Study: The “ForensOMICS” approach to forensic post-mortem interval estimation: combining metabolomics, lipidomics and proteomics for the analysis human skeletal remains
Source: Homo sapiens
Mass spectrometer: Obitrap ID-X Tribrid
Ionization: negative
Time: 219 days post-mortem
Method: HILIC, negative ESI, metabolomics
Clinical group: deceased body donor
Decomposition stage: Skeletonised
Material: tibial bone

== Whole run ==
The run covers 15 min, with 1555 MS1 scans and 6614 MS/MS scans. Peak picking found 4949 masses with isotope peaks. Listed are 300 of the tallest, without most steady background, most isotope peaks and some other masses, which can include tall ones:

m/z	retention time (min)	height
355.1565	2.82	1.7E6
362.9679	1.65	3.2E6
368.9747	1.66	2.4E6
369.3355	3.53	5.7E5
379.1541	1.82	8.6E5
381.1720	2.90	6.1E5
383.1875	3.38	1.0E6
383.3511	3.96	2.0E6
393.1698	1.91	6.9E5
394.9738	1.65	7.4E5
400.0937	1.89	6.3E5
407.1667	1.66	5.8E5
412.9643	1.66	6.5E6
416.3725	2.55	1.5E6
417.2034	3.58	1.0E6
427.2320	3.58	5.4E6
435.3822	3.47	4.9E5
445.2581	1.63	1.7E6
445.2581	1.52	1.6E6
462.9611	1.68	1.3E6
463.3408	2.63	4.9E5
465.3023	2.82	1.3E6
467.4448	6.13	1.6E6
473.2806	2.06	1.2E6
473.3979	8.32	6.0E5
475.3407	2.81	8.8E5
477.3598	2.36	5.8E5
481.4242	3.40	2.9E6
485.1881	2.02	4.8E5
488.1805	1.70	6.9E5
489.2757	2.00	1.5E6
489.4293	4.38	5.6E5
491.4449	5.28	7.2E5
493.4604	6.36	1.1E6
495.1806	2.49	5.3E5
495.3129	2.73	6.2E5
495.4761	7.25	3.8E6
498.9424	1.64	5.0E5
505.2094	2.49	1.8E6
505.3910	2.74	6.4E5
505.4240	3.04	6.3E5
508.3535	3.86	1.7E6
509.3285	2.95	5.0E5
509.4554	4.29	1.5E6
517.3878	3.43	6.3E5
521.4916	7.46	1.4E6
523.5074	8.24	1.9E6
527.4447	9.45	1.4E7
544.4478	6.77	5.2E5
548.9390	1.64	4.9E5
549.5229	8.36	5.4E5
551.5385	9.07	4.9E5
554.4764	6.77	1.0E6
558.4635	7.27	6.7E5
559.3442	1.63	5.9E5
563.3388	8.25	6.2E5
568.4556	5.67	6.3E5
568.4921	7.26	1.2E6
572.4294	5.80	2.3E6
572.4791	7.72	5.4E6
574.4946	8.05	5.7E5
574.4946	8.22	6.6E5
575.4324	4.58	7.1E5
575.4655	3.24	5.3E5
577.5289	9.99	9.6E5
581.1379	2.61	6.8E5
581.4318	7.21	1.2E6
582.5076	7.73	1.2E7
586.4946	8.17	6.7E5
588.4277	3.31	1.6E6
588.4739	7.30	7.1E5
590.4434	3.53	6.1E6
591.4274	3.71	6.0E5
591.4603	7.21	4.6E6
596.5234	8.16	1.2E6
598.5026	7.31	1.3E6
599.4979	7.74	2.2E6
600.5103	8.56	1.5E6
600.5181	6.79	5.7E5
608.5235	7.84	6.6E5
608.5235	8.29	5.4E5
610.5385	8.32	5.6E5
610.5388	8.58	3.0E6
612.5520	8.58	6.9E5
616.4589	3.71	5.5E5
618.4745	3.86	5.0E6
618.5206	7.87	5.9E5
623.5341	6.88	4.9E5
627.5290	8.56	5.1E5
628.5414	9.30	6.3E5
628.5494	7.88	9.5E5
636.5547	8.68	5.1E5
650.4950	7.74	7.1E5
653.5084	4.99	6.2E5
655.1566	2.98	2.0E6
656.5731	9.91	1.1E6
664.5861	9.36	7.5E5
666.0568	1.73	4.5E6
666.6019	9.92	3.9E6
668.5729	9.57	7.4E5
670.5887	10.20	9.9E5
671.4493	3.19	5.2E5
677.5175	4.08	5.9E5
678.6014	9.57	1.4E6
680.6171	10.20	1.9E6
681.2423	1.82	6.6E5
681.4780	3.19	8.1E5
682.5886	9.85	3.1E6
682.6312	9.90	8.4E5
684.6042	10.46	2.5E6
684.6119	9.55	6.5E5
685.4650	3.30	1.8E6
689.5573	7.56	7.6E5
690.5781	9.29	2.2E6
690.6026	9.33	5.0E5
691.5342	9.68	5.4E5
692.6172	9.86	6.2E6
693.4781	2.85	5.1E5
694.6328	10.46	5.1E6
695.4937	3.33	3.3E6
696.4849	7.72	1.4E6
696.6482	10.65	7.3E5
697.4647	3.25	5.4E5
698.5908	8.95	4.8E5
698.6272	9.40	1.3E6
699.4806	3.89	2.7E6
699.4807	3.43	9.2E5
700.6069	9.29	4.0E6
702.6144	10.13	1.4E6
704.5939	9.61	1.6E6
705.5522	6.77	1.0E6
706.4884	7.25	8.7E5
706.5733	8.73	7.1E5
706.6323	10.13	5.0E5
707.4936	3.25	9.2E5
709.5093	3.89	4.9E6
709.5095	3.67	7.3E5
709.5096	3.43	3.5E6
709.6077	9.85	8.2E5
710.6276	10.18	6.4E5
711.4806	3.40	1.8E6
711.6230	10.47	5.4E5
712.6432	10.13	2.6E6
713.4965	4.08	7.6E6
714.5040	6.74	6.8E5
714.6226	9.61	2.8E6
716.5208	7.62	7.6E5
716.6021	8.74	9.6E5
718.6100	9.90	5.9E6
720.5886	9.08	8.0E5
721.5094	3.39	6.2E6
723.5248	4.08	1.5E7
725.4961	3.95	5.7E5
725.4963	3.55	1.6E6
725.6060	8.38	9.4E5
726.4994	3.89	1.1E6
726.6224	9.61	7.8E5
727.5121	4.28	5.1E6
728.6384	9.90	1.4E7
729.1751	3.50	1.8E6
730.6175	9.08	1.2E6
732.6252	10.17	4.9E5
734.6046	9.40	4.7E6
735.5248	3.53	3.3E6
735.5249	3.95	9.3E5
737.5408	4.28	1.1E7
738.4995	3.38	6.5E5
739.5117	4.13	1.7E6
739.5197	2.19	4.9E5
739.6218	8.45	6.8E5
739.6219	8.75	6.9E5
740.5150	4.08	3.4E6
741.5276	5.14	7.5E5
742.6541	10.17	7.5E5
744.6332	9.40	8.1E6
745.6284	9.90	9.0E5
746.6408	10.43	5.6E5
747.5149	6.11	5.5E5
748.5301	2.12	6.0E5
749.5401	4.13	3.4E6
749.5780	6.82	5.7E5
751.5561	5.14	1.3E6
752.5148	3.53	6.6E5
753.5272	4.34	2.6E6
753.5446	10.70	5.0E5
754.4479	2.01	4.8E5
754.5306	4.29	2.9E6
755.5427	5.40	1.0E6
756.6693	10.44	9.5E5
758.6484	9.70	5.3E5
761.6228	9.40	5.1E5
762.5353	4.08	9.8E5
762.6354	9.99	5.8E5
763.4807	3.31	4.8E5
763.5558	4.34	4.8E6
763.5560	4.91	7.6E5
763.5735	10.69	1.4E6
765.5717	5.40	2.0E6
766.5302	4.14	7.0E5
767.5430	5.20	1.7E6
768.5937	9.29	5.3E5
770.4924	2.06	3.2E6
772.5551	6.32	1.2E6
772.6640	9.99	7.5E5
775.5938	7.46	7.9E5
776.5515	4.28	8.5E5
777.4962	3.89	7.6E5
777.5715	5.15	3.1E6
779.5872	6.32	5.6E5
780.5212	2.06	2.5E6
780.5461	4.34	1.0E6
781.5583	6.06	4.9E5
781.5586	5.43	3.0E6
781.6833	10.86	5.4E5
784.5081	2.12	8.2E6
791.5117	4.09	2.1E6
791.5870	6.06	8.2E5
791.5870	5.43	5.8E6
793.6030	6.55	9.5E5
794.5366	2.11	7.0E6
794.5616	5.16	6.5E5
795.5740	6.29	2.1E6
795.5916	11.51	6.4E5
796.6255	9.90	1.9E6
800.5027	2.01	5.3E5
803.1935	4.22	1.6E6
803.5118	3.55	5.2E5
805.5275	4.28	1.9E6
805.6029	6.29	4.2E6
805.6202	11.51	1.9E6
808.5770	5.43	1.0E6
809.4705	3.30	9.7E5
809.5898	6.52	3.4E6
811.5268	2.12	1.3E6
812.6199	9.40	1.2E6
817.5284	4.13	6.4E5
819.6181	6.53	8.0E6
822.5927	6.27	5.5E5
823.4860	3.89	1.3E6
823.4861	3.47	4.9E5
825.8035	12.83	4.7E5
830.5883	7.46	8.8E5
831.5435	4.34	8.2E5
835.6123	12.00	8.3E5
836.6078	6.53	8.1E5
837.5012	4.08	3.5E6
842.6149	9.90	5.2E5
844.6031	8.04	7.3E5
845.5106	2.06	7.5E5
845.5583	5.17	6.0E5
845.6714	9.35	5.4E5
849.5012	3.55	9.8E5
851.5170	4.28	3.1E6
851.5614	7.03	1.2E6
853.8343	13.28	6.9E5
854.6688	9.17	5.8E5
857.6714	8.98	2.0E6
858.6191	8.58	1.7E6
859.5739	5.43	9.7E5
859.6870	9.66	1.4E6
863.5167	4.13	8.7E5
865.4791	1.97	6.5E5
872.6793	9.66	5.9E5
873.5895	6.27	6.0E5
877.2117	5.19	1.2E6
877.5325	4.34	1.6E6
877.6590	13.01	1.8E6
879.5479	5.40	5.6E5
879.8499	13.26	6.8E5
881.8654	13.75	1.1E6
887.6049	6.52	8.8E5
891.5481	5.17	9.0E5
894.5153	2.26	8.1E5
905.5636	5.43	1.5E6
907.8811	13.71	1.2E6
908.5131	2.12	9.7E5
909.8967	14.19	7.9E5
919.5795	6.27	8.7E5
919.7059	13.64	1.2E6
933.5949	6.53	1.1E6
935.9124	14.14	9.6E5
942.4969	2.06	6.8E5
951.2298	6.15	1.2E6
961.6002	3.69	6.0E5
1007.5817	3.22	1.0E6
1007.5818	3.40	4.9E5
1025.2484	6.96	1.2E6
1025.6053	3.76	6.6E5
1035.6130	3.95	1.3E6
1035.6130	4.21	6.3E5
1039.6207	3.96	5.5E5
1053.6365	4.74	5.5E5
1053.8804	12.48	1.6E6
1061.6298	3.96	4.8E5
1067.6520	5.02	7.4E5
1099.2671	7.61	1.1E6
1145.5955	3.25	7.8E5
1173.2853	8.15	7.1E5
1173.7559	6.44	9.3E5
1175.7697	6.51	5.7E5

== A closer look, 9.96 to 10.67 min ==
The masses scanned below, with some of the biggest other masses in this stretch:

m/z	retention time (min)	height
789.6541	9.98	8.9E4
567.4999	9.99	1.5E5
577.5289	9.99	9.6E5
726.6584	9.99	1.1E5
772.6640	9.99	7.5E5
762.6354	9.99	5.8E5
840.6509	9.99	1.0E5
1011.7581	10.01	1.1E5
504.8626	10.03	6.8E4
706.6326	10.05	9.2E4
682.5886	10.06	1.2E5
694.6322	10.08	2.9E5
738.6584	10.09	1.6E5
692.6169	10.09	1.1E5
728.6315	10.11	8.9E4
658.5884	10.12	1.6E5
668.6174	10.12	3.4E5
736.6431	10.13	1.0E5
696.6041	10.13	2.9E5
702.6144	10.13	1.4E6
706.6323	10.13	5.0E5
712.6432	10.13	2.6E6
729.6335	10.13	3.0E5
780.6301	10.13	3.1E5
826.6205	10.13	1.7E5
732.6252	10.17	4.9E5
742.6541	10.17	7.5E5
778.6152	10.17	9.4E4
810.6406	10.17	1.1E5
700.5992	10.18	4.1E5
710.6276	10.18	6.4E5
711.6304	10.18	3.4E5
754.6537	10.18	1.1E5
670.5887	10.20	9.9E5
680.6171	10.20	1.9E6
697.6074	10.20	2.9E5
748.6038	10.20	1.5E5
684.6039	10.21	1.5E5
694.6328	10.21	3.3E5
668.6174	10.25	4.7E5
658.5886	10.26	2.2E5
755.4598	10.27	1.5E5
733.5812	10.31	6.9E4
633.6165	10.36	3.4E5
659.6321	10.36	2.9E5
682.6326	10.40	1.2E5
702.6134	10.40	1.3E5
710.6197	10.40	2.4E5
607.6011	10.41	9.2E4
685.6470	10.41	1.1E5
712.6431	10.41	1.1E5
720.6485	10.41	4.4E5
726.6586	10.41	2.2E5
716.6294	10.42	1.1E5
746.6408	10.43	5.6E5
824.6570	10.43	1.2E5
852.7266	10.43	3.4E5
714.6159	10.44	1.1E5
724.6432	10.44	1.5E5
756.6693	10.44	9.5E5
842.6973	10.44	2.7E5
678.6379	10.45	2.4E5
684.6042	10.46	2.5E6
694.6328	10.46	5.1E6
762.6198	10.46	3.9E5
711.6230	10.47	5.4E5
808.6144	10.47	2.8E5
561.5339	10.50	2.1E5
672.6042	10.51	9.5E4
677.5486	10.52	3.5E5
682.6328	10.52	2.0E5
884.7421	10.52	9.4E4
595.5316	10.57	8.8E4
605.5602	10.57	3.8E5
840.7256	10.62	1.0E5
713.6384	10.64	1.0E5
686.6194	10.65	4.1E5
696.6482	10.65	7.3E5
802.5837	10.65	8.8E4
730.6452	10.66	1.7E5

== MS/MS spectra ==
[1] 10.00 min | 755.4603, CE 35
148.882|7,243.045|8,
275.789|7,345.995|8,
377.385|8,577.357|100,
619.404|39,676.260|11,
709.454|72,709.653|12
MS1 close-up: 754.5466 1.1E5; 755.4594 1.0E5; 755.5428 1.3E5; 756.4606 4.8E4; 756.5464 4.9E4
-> Neutral losses: CH2O2 to 709.454. Ranked ion formulas (unconfirmed): C40H67O13- 0.43. The spectrum may be mixed.

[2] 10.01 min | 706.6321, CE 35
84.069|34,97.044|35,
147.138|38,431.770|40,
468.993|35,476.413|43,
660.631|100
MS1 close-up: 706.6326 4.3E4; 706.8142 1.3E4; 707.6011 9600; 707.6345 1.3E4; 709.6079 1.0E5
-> Probably Cer 43:2;O2, C43H83NO3, as [M+HCOO]-. (p = 0.73).
Annotated peaks: 660.631 C43H82NO3- (CH2O2 lost); 476.413 C30H54NO3-; 147.138 C8H19O2-

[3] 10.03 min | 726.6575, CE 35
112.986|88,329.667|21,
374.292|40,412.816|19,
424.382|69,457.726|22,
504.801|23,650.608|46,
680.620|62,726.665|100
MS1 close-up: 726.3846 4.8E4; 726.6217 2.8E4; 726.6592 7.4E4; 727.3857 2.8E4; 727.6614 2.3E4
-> Best ion formula, uncertain: C44H88NO6-. (p = 0.84) Likely class: Sphingolipids. This ion alone may not settle the call. The spectrum may be mixed.
Annotated peaks: 726.665 C44H88NO6- (precursor); 680.620 C42H82NO5- (C2H6O lost); 650.608 C41H80NO4- (C3H8O2 lost); 424.382 C26H50NO3-; 374.292 C20H40NO5-

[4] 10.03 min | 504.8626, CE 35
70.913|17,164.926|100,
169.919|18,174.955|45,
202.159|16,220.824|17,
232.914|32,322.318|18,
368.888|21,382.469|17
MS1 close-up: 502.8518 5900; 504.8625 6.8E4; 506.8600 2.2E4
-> Likely inorganic or metal-containing ion. A better scan would help confirm this. (p = 0.78)

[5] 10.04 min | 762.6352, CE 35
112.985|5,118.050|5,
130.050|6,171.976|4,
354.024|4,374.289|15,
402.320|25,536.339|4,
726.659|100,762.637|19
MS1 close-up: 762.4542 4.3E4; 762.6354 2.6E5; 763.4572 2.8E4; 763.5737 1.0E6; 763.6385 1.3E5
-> Elutes with scan 3, and together they fit one molecule, C44H89NO6, as [M-H]- there and [M+Cl]- here. Tentatively the lipid Cer 44:0;O5 (C44H89NO6, [M+Cl]-). (p = 0.62).
Annotated peaks: 762.637 C44H89ClNO6- (precursor); 726.659 C44H88NO6- (HCl lost); 402.320 C22H44NO5-; 374.289 C20H40NO5-; 130.050 C5H8NO3-; 118.050 C4H8NO3-

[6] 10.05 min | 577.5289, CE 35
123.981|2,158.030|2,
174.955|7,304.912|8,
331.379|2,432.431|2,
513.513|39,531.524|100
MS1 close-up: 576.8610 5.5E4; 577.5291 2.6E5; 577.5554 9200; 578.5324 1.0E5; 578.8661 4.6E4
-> Likely inorganic or metal-containing ion. (p = 0.80)

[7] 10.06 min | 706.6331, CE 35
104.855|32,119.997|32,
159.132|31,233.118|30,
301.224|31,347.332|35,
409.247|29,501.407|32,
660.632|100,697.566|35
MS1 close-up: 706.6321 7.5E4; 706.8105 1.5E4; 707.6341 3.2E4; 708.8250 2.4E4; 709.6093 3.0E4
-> Tentatively the lipid Cer 43:2;O2 (C43H83NO3, [M+HCOO]-). Much of the strong signal is not assigned to this ion.

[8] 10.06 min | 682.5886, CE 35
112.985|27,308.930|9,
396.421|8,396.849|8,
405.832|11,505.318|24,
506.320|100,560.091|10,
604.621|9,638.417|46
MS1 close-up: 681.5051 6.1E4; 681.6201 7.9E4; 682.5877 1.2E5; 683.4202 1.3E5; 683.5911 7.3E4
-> Best ion formula, uncertain: C42H81ClNO3-. This ion alone may not settle the call. Much of the strong signal is not assigned to this ion.

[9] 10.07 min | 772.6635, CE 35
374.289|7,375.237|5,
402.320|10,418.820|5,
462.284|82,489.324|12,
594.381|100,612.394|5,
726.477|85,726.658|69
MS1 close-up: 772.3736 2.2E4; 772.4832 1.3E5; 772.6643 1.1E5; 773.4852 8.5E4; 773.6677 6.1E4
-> Elutes with scan 5, and together they fit one molecule, C44H89NO6, as [M+Cl]- there and [M+HCOO]- here. So this ion is probably C45H90NO8-.

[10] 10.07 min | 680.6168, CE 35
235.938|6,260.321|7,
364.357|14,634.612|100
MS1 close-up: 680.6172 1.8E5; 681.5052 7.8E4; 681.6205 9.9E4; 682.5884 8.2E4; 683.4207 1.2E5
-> Composition C42H82NO5-; not identified further. (p = 0.98). Likely class: Sphingolipids.
Annotated peaks: 634.612 C41H80NO3- (CH2O2 lost); 364.357 C24H46NO-

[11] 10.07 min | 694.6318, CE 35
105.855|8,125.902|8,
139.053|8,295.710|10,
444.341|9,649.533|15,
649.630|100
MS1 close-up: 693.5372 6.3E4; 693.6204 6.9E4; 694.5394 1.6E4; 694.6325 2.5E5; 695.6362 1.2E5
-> Likely inorganic or metal-containing ion. (p = 0.65)

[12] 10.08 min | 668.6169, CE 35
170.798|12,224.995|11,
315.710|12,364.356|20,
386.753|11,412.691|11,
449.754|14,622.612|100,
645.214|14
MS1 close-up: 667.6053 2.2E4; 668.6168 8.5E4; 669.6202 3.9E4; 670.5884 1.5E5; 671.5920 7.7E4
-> Best ion formula, uncertain: C41H82NO5-. (p = 0.76).
Annotated peaks: 622.612 C40H80NO3- (CH2O2 lost); 364.356 C24H46NO-

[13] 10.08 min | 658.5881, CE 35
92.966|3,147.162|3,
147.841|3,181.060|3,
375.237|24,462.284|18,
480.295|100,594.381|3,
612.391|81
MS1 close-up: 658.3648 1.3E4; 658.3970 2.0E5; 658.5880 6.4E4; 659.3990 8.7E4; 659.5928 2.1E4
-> Best ion formula, uncertain: C40H81ClNO3-. This ion alone may not settle the call. Much of the strong signal is not assigned to this ion. The spectrum may be mixed.

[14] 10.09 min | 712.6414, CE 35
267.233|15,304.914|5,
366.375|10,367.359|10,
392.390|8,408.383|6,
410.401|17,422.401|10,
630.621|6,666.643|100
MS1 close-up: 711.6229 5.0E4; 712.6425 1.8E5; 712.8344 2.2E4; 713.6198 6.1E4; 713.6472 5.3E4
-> C43H86NO6-; most likely C42H85NO4 as [M+HCOO]-. No structure assigned. (p = 0.93). Likely class: Sphingolipids.
Annotated peaks: 666.643 C42H84NO4- (CH2O2 lost); 630.621 C42H80NO2-; 422.401 C27H52NO2-; 410.401 C26H52NO2-; 408.383 C26H50NO2-; 392.390 C26H50NO-; 367.359 C24H47O2-; 366.375 C24H48NO-; 267.233 C17H31O2-

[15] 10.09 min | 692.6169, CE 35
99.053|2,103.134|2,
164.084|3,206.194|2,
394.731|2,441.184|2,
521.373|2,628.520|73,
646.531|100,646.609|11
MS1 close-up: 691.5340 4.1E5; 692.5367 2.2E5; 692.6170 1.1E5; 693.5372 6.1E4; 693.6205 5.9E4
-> Composition C43H82NO5-; not identified further. Much of the strong signal is not assigned to this ion. The spectrum may be mixed.

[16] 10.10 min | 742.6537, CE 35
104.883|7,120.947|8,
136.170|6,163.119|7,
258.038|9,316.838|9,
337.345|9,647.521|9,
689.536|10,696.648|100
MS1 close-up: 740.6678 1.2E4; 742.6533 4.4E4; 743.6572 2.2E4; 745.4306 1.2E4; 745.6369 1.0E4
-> Best ion formula, uncertain: C44H88NO7-. (p = 0.79). Likely class: Sphingolipids.
Annotated peaks: 696.648 C43H86NO5- (CH2O2 lost); 337.345 C23H45O-

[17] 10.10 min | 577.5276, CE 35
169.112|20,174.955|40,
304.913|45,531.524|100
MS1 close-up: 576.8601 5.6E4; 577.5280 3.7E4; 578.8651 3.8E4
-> Likely inorganic or metal-containing ion. (p = 0.65)

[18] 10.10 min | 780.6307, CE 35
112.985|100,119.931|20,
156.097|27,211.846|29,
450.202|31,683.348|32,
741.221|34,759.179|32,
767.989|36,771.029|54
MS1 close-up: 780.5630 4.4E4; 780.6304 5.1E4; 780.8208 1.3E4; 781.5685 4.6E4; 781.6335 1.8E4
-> Appears at about the same time as scan 14, and the two masses fit one molecule, C42H85NO4, as [M+HCOO]- there and [M+HCOO+HCOONa]- here. The ion is then C44H87NNaO8-.

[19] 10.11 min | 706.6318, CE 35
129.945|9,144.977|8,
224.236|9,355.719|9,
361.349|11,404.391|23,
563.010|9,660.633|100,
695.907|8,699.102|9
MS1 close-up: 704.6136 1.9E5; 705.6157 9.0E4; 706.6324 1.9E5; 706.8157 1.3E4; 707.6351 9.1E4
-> C44H84NO5-; most likely C43H83NO3 as [M+HCOO]-. No structure assigned. A better scan would help confirm this. (p = 0.90).
Annotated peaks: 660.633 C43H82NO3- (CH2O2 lost); 404.391 C27H50NO-; 361.349 C25H45O-; 224.236 C15H30N-

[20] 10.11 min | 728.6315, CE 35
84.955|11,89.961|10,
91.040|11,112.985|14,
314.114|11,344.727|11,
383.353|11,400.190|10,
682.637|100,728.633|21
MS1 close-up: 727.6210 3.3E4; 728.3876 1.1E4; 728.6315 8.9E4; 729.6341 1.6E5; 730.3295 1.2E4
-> Unassigned.

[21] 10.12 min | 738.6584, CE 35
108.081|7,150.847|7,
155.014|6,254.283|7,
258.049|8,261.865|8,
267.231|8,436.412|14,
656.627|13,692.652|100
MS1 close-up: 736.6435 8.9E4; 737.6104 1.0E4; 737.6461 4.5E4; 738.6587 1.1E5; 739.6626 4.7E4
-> Composition C45H88NO6-; not identified further. (p = 1.00). Likely class: Sphingolipids.
Annotated peaks: 692.652 C44H86NO4- (CH2O2 lost); 656.627 C44H82NO2-; 436.412 C28H54NO2-; 267.231 C17H31O2-; 254.283 C17H36N-; 108.081 C7H10N-

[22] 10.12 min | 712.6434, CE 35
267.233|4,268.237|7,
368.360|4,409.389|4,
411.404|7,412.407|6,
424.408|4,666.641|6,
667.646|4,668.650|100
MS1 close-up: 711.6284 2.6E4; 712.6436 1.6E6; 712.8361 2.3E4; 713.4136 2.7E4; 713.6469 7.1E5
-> Tentatively the lipid Cer 42:0;O3 (C42H85NO4, [M+HCOO]-). (p = 0.57).
Annotated peaks: 668.650 C42H86NO4- (CO2 lost); 666.641 C42H84NO4- (CH2O2 lost); 267.233 C17H31O2-

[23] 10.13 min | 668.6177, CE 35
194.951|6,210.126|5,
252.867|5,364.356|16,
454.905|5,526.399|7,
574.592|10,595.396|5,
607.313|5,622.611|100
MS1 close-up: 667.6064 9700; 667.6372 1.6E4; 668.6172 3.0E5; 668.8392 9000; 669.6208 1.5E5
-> Composition C41H82NO5-; not identified further. (p = 1.00). Likely class: Sphingolipids.
Annotated peaks: 622.611 C40H80NO3- (CH2O2 lost); 574.592 C39H76NO- (C2H6O4 lost); 364.356 C24H46NO-

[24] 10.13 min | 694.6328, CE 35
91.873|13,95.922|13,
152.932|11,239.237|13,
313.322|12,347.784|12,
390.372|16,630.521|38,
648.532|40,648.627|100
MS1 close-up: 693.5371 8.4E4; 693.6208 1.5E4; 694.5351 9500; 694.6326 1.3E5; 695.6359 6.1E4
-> Best ion formula, uncertain: C43H84NO5-. A better scan would help confirm this. Much of the strong signal is not assigned to this ion.

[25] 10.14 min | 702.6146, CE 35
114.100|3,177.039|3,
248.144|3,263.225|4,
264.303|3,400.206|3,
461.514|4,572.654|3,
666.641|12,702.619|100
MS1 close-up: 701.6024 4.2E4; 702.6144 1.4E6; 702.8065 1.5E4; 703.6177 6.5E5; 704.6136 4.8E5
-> Elutes with scan 22, and together they fit one molecule, C42H85NO4, as [M+HCOO]- there and [M+Cl]- here. Going by this scan only: Neutral losses: HCl to 666.641. Ranked ion formulas (unconfirmed): C42H85ClNO4- 0.21.

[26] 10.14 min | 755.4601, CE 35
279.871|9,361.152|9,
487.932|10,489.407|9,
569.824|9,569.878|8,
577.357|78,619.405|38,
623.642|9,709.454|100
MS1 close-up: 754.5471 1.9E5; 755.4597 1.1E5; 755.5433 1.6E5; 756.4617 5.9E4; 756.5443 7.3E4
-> Neutral losses: CH2O2 to 709.454. Ranked ion formulas (unconfirmed): C37H73O11P2- 0.31. The spectrum may be mixed.

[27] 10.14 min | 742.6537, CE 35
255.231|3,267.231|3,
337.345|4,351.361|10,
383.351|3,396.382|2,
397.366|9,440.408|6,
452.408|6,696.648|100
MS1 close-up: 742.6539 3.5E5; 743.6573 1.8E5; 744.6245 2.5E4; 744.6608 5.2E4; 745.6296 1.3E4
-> Composition C44H88NO7-; not identified further. (p = 1.00). Likely class: Sphingolipids.
Annotated peaks: 696.648 C43H86NO5- (CH2O2 lost); 452.408 C28H54NO3-; 440.408 C27H54NO3-; 397.366 C25H49O3-; 351.361 C24H47O-; 337.345 C23H45O-

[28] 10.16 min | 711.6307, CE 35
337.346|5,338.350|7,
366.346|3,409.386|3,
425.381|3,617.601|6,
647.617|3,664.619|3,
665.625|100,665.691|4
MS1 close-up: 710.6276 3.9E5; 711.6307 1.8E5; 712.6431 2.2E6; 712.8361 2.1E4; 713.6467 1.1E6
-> Composition C43H84NO6-; not identified further. (p = 0.91) Likely class: Sphingolipids. The selected precursor is its M+1 isotope peak.

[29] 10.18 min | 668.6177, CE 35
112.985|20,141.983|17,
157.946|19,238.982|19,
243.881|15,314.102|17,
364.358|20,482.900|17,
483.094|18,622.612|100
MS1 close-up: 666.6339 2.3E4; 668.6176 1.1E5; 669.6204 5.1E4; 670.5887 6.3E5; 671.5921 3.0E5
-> Best ion formula, uncertain: C41H82NO5-.

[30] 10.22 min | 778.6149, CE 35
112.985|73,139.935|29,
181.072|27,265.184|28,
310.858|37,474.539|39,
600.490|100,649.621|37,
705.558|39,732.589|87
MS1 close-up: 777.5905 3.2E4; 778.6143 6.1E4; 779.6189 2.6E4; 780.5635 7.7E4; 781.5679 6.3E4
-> Best ion formula, uncertain: C44H85NNaO8-. This ion alone may not settle the call. (p = 0.73).
Annotated peaks: 600.490 C36H67NNaO4- (C8H18O4 lost); 181.072 C6H13O6-; 112.985 C2H2NaO4-

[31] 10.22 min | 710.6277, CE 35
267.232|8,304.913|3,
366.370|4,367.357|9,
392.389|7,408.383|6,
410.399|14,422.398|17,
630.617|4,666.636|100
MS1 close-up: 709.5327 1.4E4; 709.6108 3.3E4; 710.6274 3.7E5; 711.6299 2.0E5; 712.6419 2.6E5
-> Composition C43H84NO6-; not identified further. (p = 0.99). Likely class: Sphingolipids.
Annotated peaks: 666.636 C42H84NO4- (CO2 lost); 422.398 C27H52NO2-; 410.399 C26H52NO2-; 408.383 C26H50NO2-; 392.389 C26H50NO-; 367.357 C24H47O2-; 267.232 C17H31O2-

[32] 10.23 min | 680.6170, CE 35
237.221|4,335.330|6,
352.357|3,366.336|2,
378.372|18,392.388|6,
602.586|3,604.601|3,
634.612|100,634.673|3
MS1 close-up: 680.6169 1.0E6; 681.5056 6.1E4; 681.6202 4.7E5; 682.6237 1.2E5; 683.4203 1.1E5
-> Comes out with scan 24, and together they fit one molecule, C41H81NO3, as [M+CH3COO]- there and [M+HCOO]- here. The ion is then C42H82NO5-.
Annotated peaks: 634.612 C41H80NO3- (CH2O2 lost); 392.388 C26H50NO-; 378.372 C25H48NO-; 335.330 C23H43O-

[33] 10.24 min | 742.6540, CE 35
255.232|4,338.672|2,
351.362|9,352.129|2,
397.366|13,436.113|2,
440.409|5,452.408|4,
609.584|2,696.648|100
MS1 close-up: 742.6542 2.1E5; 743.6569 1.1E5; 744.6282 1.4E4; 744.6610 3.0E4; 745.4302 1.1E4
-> Composition C44H88NO7-; not identified further. (p = 1.00). Likely class: Sphingolipids.
Annotated peaks: 696.648 C43H86NO5- (CH2O2 lost); 452.408 C28H54NO3-; 440.409 C27H54NO3-; 397.366 C25H49O3-; 351.362 C24H47O-; 255.232 C16H31O2-

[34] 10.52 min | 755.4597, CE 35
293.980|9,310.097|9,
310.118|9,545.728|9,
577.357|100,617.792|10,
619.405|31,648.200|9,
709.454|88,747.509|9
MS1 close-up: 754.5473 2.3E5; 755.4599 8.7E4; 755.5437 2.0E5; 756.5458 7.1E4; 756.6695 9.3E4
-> Neutral losses: CH2O2 to 709.454. Ranked ion formulas (unconfirmed): C40H68ClN2O9- 0.16; C39H68N2O10P- 0.12. The spectrum may be mixed.

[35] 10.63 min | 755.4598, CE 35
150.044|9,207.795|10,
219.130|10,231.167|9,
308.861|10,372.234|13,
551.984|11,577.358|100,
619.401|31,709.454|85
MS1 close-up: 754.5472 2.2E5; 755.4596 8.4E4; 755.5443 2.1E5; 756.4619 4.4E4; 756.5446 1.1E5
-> Neutral losses: CH2O2 to 709.454. The spectrum may be mixed.

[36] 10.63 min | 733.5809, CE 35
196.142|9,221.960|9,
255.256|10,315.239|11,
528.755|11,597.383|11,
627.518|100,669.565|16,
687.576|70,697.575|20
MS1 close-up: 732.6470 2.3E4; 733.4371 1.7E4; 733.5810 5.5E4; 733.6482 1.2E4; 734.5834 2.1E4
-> Neutral losses: CH2O2 to 687.576, CH2O2 + H2O to 669.565.

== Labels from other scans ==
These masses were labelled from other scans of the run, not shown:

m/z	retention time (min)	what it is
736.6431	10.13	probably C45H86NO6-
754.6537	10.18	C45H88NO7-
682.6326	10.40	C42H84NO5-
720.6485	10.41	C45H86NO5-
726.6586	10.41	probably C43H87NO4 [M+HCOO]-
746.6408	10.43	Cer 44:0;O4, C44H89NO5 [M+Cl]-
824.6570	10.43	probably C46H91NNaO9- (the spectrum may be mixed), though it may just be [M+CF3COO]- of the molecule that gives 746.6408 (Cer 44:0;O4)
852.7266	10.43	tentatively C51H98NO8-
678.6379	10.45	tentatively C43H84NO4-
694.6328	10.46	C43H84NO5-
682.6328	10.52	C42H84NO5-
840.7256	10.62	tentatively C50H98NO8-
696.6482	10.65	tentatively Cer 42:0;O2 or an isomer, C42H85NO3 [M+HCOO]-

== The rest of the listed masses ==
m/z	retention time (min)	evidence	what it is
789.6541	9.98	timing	probably [M+NO3]- of the molecule that gives 762.6354 (tentatively Cer 44:0;O5)
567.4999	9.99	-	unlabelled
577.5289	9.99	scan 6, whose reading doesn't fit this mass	unlabelled
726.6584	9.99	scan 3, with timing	probably [M-H]- of the molecule that gives 762.6354 (tentatively Cer 44:0;O5)
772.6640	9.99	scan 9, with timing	probably [M+HCOO]- of the molecule that gives 762.6354 (tentatively Cer 44:0;O5)
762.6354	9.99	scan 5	tentatively Cer 44:0;O5, C44H89NO6 [M+Cl]-
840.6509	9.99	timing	probably [M+CF3COO]- of the molecule that gives 762.6354 (tentatively Cer 44:0;O5)
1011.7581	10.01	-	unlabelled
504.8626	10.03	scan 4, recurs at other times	probably an inorganic or metal-containing ion (perhaps background, or a peak's tail)
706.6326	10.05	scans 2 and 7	likely Cer 43:2;O2, C43H83NO3 [M+HCOO]-
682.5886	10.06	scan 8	tentatively C42H81ClNO3- (the spectrum may be mixed)
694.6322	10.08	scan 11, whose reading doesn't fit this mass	unlabelled
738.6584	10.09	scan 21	C45H88NO6-
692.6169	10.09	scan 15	probably C43H82NO5- (the spectrum may be mixed)
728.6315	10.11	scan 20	unlabelled
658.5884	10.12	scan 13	tentatively C40H81ClNO3- (the spectrum may be mixed)
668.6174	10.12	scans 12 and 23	tentatively C41H82NO5-
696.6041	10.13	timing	probably [M+Cl]- of the molecule that gives 706.6323 (C43H83NO3)
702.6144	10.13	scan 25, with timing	probably [M+Cl]- of the molecule that gives 712.6432 (tentatively Cer 42:0;O3)
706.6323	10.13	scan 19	probably C43H83NO3 [M+HCOO]-
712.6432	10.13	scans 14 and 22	tentatively Cer 42:0;O3, C42H85NO4 [M+HCOO]-
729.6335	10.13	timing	probably [M+NO3]- of the molecule that gives 712.6432 (tentatively Cer 42:0;O3)
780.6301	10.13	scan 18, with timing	probably [M+HCOO+HCOONa]- of the molecule that gives 712.6432 (tentatively Cer 42:0;O3)
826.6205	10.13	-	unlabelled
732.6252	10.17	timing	probably [M+Cl]- of the molecule that gives 742.6541 (tentatively C43H87NO5)
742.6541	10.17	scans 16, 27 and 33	tentatively C44H88NO7-, which with 732.6252 and 810.6406 fits [M+HCOO]- of C43H87NO5
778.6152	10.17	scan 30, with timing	probably [M+HCOO+HCOONa]- of the molecule that gives 710.6276 (C42H83NO4)
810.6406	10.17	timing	probably [M+HCOO+HCOONa]- of the molecule that gives 742.6541 (tentatively C43H87NO5)
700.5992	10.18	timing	probably [M+Cl]- of the molecule that gives 710.6276 (C42H83NO4)
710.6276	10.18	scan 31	C43H84NO6-, which with 700.5992 and 778.6152 fits [M+HCOO]- of C42H83NO4
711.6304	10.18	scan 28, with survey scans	probably an isotope peak of 710.6276
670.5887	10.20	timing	probably [M+Cl]- of the molecule that gives 680.6171 (C41H81NO3)
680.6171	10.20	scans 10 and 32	C42H82NO5-, which with 670.5887, 697.6074 and 748.6038 fits [M+HCOO]- of C41H81NO3
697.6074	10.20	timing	probably [M+NO3]- of the molecule that gives 680.6171 (C41H81NO3)
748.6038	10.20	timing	probably [M+HCOO+HCOONa]- of the molecule that gives 680.6171 (C41H81NO3)
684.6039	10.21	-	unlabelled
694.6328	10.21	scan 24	tentatively C43H84NO5- (the spectrum may be mixed)
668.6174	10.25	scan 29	tentatively C41H82NO5-
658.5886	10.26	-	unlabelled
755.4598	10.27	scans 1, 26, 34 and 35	unlabelled
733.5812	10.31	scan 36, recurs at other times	unlabelled (perhaps background, or a peak's tail)
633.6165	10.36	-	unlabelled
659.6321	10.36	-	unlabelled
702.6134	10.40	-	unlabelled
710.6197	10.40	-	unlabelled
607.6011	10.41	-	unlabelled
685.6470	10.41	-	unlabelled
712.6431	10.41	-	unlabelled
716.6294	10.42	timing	probably [M+Cl]- of the molecule that gives 726.6586 (C43H87NO4)
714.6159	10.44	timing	probably [M+Cl]- of the molecule that gives 678.6379 (tentatively C43H85NO4)
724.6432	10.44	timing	probably [M+HCOO]- of the molecule that gives 678.6379 (tentatively C43H85NO4)
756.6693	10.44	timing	probably [M+HCOO]- of the molecule that gives 746.6408 (Cer 44:0;O4)
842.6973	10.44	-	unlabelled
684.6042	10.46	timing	probably [M+Cl]- of the molecule that gives 694.6328 (C42H83NO3)
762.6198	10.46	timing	probably [M+HCOO+HCOONa]- of the molecule that gives 694.6328 (C42H83NO3)
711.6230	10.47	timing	probably [M+NO3]- of the molecule that gives 694.6328 (C42H83NO3)
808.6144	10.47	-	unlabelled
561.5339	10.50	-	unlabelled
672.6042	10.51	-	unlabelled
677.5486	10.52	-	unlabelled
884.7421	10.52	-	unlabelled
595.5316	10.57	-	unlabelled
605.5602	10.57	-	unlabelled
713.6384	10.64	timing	probably [M+NO3]- of the molecule that gives 696.6482 (tentatively Cer 42:0;O2 or an isomer)
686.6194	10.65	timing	probably [M+Cl]- of the molecule that gives 696.6482 (tentatively Cer 42:0;O2 or an isomer)
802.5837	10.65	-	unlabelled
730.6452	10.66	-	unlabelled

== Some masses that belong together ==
- At 9.99 min, 5 masses probably come from one molecule, tentatively Cer 44:0;O5 (C44H89NO6): 762.6354 [M+Cl]-, 726.6584 [M-H]-, 772.6640 [M+HCOO]-, 789.6541 [M+NO3]- and 840.6509 [M+CF3COO]-.
- At 10.13 min, 4 masses probably come from one molecule, tentatively Cer 42:0;O3 (C42H85NO4): 712.6432 [M+HCOO]-, 702.6144 [M+Cl]-, 729.6335 [M+NO3]- and 780.6301 [M+HCOO+HCOONa]-.
- At 10.13 min, 2 masses probably come from one molecule, C43H83NO3: 706.6323 [M+HCOO]- and 696.6041 [M+Cl]-.
- At 10.17 min, 3 masses probably come from one molecule, C43H87NO5: 742.6541 [M+HCOO]-, 732.6252 [M+Cl]- and 810.6406 [M+HCOO+HCOONa]-.
- At 10.18 min, 3 masses probably come from one molecule, C42H83NO4: 710.6276 [M+HCOO]-, 700.5992 [M+Cl]- and 778.6152 [M+HCOO+HCOONa]-.
- At 10.20 min, 4 masses probably come from one molecule, C41H81NO3: 680.6171 [M+HCOO]-, 670.5887 [M+Cl]-, 697.6074 [M+NO3]- and 748.6038 [M+HCOO+HCOONa]-.
- At 10.41 min, 2 masses probably come from one molecule, C43H87NO4: 726.6586 [M+HCOO]- and 716.6294 [M+Cl]-.
- At 10.43 min, 2 masses probably come from one molecule, Cer 44:0;O4 (C44H89NO5): 746.6408 [M+Cl]- and 756.6693 [M+HCOO]-.
- At 10.45 min, 3 masses probably come from one molecule, C43H85NO4: 678.6379 [M-H]-, 724.6432 [M+HCOO]- and 714.6159 [M+Cl]-.
- At 10.46 min, 4 masses probably come from one molecule, C42H83NO3: 694.6328 [M+HCOO]-, 684.6042 [M+Cl]-, 711.6230 [M+NO3]- and 762.6198 [M+HCOO+HCOONa]-.
- At 10.65 min, 3 masses probably come from one molecule, tentatively Cer 42:0;O2 or an isomer (C42H85NO3): 696.6482 [M+HCOO]-, 686.6194 [M+Cl]- and 713.6384 [M+NO3]-.